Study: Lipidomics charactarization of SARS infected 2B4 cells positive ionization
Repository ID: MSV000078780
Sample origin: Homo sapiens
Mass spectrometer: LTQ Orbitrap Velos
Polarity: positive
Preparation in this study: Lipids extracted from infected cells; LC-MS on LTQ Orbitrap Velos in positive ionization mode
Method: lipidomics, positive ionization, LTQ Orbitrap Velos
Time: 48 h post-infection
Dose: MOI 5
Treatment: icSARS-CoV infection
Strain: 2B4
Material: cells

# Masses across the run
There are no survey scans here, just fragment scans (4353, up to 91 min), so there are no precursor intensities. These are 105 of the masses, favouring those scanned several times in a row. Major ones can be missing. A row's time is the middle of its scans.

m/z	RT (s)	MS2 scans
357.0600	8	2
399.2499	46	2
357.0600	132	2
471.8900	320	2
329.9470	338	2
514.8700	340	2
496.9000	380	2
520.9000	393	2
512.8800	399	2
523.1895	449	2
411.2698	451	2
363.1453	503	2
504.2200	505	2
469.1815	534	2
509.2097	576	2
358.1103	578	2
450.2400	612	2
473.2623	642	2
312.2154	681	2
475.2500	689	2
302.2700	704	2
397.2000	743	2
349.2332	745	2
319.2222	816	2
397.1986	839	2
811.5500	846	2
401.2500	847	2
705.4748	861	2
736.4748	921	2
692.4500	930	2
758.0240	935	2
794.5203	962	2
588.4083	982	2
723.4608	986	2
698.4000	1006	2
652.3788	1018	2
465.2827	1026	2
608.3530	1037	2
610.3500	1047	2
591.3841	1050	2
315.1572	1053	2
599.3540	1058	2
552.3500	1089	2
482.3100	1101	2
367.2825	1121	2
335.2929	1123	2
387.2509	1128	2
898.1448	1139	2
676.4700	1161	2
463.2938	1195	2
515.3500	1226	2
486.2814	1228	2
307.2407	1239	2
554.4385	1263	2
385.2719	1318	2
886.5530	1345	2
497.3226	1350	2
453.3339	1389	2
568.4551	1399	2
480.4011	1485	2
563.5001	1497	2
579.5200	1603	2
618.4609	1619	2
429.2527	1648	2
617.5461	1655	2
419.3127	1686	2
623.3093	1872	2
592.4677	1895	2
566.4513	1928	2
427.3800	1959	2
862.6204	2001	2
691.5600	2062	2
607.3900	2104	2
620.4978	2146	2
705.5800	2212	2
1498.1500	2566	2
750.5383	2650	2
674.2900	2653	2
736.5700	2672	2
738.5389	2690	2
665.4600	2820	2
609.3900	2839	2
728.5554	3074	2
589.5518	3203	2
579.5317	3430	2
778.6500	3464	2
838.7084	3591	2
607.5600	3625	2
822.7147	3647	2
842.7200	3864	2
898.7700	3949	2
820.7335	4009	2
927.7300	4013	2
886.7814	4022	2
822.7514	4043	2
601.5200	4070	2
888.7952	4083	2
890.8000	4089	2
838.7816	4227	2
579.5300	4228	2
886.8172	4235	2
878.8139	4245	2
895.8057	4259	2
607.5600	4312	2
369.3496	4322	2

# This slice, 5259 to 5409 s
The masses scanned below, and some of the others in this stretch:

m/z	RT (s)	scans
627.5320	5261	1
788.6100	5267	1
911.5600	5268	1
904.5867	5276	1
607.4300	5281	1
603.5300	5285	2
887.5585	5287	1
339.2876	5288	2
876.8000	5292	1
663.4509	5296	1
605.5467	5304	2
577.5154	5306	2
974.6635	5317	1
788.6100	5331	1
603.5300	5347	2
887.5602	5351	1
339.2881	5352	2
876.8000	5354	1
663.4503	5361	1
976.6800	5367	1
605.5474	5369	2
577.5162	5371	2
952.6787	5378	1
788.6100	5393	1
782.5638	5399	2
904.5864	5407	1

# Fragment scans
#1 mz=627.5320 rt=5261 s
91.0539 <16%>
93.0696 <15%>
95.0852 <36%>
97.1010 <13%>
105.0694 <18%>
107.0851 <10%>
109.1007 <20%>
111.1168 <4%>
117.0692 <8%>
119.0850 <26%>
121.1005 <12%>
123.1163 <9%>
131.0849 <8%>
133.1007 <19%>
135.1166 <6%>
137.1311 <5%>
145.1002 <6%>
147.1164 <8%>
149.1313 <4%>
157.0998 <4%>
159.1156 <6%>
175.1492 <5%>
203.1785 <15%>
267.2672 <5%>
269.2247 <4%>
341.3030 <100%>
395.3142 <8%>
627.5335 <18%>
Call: Likely formula C41H72O5 ([M+H-H2O]+, ion C41H71O4+). Confidence 0.95.
Peak assignments: 627.5335: C41H71O4+ precursor; 395.3142: C24H43O4+; 341.3030: C21H41O3+; 269.2247: C20H29+; 267.2672: C18H35O+; 203.1785: C15H23+; 159.1156: C12H15+; 157.0998: C12H13+; 147.1164: C11H15+; 145.1002: C11H13+; 137.1311: C10H17+; 135.1166: C10H15+; 133.1007: C10H13+; 131.0849: C10H11+; 123.1163: C9H15+; 121.1005: C9H13+; 119.0850: C9H11+; 117.0692: C9H9+; 109.1007: C8H13+; 107.0851: C8H11+; 105.0694: C8H9+; 97.1010: C7H13+; 95.0852: C7H11+; 93.0696: C7H9+; 91.0539: C7H7+

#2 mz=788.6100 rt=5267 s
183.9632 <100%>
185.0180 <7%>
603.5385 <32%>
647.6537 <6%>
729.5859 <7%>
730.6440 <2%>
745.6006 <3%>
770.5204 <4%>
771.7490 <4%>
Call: Ion formula probably C44H87NO8P+. A better scan would help confirm this. Confidence 0.70.
Peak assignments: 183.9632: C2H3NO7P+

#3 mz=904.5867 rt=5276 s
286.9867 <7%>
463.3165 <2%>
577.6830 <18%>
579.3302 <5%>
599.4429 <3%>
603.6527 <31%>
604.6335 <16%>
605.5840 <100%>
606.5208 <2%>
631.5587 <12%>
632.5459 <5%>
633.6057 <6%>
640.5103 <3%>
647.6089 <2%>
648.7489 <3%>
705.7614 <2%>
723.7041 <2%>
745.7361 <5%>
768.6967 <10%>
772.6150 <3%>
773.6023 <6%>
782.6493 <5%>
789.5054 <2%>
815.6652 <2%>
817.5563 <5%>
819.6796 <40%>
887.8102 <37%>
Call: Ion formula probably C47H87NO13P+.

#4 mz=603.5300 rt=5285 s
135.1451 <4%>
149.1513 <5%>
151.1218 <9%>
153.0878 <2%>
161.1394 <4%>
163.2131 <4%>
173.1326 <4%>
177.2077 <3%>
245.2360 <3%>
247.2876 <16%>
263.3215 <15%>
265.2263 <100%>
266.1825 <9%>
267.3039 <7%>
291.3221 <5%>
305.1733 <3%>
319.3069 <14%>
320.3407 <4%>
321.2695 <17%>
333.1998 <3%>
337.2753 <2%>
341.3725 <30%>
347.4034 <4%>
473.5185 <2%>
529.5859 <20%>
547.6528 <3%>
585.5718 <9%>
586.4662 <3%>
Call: Ion formula C39H71O4+; adduct and structure open. A better scan would help confirm this. Much of the strong signal is not assigned to this ion.

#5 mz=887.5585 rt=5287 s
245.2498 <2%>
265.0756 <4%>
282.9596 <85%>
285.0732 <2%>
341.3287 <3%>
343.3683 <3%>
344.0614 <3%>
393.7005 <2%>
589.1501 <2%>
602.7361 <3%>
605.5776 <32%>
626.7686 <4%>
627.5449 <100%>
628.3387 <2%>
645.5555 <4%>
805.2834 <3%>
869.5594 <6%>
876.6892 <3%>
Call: Tentatively the lipid PI 38:4 (C47H83O13P, [M+H]+). A better scan would help confirm this. Confidence 0.67.

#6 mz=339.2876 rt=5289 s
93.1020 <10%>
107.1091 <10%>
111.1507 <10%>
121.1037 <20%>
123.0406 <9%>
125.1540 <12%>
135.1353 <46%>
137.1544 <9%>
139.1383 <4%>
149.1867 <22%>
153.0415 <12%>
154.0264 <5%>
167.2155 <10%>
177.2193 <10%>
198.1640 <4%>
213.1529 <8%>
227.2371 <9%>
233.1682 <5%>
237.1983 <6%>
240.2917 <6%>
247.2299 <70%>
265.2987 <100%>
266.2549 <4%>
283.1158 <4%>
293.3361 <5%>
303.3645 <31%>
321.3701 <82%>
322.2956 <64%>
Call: Ion formula C21H39O3+; adduct and structure open. A better scan would help confirm this. Much of the strong signal is not assigned to this ion.

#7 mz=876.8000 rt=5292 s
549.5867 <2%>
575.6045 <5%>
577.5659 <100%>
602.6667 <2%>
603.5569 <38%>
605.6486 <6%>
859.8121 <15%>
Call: Ion formula probably C55H106NO6+.

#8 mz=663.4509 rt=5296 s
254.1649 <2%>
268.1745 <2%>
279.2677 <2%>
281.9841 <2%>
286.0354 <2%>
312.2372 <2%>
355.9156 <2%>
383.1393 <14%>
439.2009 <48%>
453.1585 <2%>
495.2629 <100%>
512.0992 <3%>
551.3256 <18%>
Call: [M+H]+ of C42H63O4P; probably Tris(2,4-di-tert-butylphenyl)phosphate, CC(C)(C)c1ccc(OP(=O)(Oc2ccc(C(C)(C)C)cc2C(C)(C)C)Oc2ccc(C(C)(C)C)cc2C(C)(C)C)c(C(C)(C)C)c1 or a near isomer. Confidence 0.82.
Candidates for C42H63O4P [M+H]+, with the chance of each: Tris(2,4-di-tert-butylphenyl)phosphate, CC(C)(C)c1ccc(OP(=O)(Oc2ccc(C(C)(C)C)cc2C(C)(C)C)Oc2ccc(C(C)(C)C)cc2C(C)(C)C)c(C(C)(C)C)c1 (0.42); tris(3,5-ditert-butylphenyl) phosphate, CC(C)(C)c1cc(OP(=O)(Oc2cc(C(C)(C)C)cc(C(C)(C)C)c2)Oc2cc(C(C)(C)C)cc(C(C)(C)C)c2)cc(C(C)(C)C)c1 (0.03); not listed (0.55)
Peak assignments: 551.3256: C34H48O4P+; 495.2629: C30H40O4P+; 439.2009: C26H32O4P+; 383.1393: C22H24O4P+

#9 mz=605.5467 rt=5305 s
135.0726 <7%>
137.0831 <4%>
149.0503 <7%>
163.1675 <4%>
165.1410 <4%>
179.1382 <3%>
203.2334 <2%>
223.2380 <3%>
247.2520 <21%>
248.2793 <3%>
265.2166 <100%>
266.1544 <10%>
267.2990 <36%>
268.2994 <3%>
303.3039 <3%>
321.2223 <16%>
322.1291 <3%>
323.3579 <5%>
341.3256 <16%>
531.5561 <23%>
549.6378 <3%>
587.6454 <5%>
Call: Ion formula C39H73O4+; adduct and structure open. A better scan would help confirm this.

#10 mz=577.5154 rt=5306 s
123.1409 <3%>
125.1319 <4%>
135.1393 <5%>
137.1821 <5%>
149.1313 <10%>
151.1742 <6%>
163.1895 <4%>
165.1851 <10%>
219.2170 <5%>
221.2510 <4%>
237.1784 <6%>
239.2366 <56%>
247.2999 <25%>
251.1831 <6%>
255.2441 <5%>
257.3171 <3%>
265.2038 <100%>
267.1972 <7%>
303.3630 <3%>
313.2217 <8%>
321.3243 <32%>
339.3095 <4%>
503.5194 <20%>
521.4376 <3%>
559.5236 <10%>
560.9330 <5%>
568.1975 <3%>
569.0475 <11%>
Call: Ion formula probably C37H69O4+.

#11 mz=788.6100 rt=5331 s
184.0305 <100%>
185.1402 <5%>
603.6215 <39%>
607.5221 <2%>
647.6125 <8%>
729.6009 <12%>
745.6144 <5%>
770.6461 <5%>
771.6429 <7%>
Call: Tentatively the lipid PC 36:1 (C44H86NO8P, [M+H]+). A better scan would help confirm this. Confidence 0.67.

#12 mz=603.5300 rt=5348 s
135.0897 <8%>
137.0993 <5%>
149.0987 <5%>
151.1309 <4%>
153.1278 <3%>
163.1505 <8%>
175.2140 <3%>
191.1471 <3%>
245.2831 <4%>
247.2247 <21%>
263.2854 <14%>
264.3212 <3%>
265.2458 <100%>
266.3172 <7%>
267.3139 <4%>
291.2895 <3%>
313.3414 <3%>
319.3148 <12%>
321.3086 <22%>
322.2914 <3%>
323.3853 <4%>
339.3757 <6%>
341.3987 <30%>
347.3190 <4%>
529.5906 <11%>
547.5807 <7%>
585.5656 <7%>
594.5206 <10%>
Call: Ion formula C39H71O4+; adduct and structure open. A better scan would help confirm this. Much of the strong signal is not assigned to this ion.

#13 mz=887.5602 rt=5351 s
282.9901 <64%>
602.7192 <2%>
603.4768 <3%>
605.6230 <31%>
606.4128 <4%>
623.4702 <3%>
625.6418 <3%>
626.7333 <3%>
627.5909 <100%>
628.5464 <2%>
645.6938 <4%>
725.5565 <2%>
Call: Tentatively the lipid PI 36:1 (C45H85O13P, [M+Na]+). A better scan would help confirm this. Confidence 0.69.
Peak assignments: 627.5909: C39H79O5+; 605.6230: C41H81O2+

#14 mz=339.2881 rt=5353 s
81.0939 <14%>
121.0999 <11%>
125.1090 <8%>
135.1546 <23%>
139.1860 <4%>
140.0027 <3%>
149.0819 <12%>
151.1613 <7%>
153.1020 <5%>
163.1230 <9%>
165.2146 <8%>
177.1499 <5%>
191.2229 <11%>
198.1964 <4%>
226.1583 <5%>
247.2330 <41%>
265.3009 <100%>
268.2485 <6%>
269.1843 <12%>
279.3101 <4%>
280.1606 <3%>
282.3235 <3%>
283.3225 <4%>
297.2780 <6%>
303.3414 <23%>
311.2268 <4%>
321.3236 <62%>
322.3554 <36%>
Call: Ion formula C21H39O3+; adduct and structure open. A better scan would help confirm this. Much of the strong signal is not assigned to this ion.

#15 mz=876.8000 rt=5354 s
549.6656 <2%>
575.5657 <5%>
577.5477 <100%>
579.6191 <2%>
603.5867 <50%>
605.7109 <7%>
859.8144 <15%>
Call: Ion formula probably C55H106NO6+. A better scan would help confirm this.

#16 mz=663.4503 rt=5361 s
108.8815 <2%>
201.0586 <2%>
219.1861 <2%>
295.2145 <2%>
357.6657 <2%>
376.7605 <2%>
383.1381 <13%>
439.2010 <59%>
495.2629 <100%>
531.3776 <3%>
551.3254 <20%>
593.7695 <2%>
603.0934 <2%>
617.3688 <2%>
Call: [M+H]+ of C42H63O4P; probably Tris(2,4-di-tert-butylphenyl)phosphate, CC(C)(C)c1ccc(OP(=O)(Oc2ccc(C(C)(C)C)cc2C(C)(C)C)Oc2ccc(C(C)(C)C)cc2C(C)(C)C)c(C(C)(C)C)c1 or a near isomer. Confidence 0.82. Likely class: Organic phosphoric acids and derivatives.
Candidates for C42H63O4P [M+H]+, with the chance of each: Tris(2,4-di-tert-butylphenyl)phosphate, CC(C)(C)c1ccc(OP(=O)(Oc2ccc(C(C)(C)C)cc2C(C)(C)C)Oc2ccc(C(C)(C)C)cc2C(C)(C)C)c(C(C)(C)C)c1 (0.43); tris(3,5-ditert-butylphenyl) phosphate, CC(C)(C)c1cc(OP(=O)(Oc2cc(C(C)(C)C)cc(C(C)(C)C)c2)Oc2cc(C(C)(C)C)cc(C(C)(C)C)c2)cc(C(C)(C)C)c1 (0.03); not listed (0.54)
Peak assignments: 551.3254: C34H48O4P+; 495.2629: C30H40O4P+; 439.2010: C26H32O4P+; 383.1381: C22H24O4P+

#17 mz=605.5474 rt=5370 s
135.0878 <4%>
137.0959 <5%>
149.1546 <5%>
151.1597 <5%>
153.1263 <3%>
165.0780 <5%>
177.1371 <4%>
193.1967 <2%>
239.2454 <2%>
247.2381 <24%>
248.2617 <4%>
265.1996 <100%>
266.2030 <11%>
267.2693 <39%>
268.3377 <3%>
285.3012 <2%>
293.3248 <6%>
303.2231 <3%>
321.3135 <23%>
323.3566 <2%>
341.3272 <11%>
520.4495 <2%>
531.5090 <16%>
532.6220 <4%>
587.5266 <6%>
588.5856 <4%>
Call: Ion formula probably C39H73O4+.

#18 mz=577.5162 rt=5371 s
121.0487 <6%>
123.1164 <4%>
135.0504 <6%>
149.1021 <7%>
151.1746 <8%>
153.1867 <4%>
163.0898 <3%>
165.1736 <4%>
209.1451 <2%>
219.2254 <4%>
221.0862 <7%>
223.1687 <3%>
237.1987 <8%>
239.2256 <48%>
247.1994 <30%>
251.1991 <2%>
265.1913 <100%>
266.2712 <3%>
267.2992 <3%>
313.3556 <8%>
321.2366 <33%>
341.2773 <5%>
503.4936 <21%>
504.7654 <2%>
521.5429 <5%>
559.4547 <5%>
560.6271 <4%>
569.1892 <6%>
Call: Ion formula C37H69O4+; adduct and structure open. A better scan would help confirm this. Much of the strong signal is not assigned to this ion.

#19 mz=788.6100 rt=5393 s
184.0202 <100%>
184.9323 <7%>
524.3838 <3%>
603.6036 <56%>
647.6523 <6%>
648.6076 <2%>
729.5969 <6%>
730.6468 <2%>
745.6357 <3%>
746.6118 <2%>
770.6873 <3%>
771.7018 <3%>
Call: Ion formula probably C44H87NO8P+. A better scan would help confirm this.

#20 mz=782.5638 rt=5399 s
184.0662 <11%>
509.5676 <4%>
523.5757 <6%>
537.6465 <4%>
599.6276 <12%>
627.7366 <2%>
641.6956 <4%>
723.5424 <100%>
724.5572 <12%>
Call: Ion formula C42H82NNaO8P+; adduct and structure open. A better scan would help confirm this. Much of the strong signal is not assigned to this ion.

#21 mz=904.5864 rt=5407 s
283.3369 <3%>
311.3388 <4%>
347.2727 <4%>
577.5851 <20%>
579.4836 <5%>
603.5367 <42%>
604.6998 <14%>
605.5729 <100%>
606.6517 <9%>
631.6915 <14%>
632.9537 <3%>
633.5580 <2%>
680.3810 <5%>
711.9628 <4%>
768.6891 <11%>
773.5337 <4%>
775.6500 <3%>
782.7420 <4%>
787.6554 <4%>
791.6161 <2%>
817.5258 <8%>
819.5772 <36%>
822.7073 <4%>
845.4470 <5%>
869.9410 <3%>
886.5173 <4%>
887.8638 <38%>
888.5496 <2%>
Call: Ion formula probably C47H87NO13P+.

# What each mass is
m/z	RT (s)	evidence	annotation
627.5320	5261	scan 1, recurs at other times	probably C41H72O5 [M+H-H2O]+ (perhaps background, or a peak's tail)
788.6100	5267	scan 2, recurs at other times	tentatively C44H87NO8P+ (perhaps background, or a peak's tail)
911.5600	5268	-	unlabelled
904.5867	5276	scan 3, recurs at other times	tentatively C47H87NO13P+ (perhaps background, or a peak's tail)
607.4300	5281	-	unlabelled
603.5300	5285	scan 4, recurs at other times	probably C39H71O4+ (the spectrum may be mixed) (perhaps background, or a peak's tail)
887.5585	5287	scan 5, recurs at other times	tentatively PI 38:4, C47H83O13P [M+H]+ (perhaps background, or a peak's tail)
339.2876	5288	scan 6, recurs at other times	probably C21H39O3+ (the spectrum may be mixed) (perhaps background, or a peak's tail)
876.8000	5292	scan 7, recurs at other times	tentatively C55H106NO6+ (perhaps background, or a peak's tail)
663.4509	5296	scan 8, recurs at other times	likely Tris(2,4-di-tert-butylphenyl)phosphate or an isomer, C42H63O4P [M+H]+, usually a lab contaminant (perhaps background, or a peak's tail)
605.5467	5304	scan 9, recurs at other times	probably C39H73O4+ (perhaps background, or a peak's tail)
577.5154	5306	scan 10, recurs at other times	tentatively C37H69O4+ (perhaps background, or a peak's tail)
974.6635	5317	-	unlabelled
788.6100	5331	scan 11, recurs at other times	tentatively PC 36:1, C44H86NO8P [M+H]+ (perhaps background, or a peak's tail)
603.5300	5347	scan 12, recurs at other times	probably C39H71O4+ (the spectrum may be mixed) (perhaps background, or a peak's tail)
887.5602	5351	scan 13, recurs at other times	tentatively PI 36:1, C45H85O13P [M+Na]+ (perhaps background, or a peak's tail)
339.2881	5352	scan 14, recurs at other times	probably C21H39O3+ (the spectrum may be mixed) (perhaps background, or a peak's tail)
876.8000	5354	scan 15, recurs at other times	tentatively C55H106NO6+ (perhaps background, or a peak's tail)
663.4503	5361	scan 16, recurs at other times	likely Tris(2,4-di-tert-butylphenyl)phosphate or an isomer, C42H63O4P [M+H]+, usually a lab contaminant (perhaps background, or a peak's tail)
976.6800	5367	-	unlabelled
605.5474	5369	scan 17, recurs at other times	tentatively C39H73O4+ (perhaps background, or a peak's tail)
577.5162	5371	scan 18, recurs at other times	probably C37H69O4+ (the spectrum may be mixed) (perhaps background, or a peak's tail)
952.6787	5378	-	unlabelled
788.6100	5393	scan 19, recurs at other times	tentatively C44H87NO8P+ (perhaps background, or a peak's tail)
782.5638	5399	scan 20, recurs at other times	probably C42H82NNaO8P+ (the spectrum may be mixed) (perhaps background, or a peak's tail)
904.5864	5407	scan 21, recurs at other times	tentatively C47H87NO13P+ (perhaps background, or a peak's tail)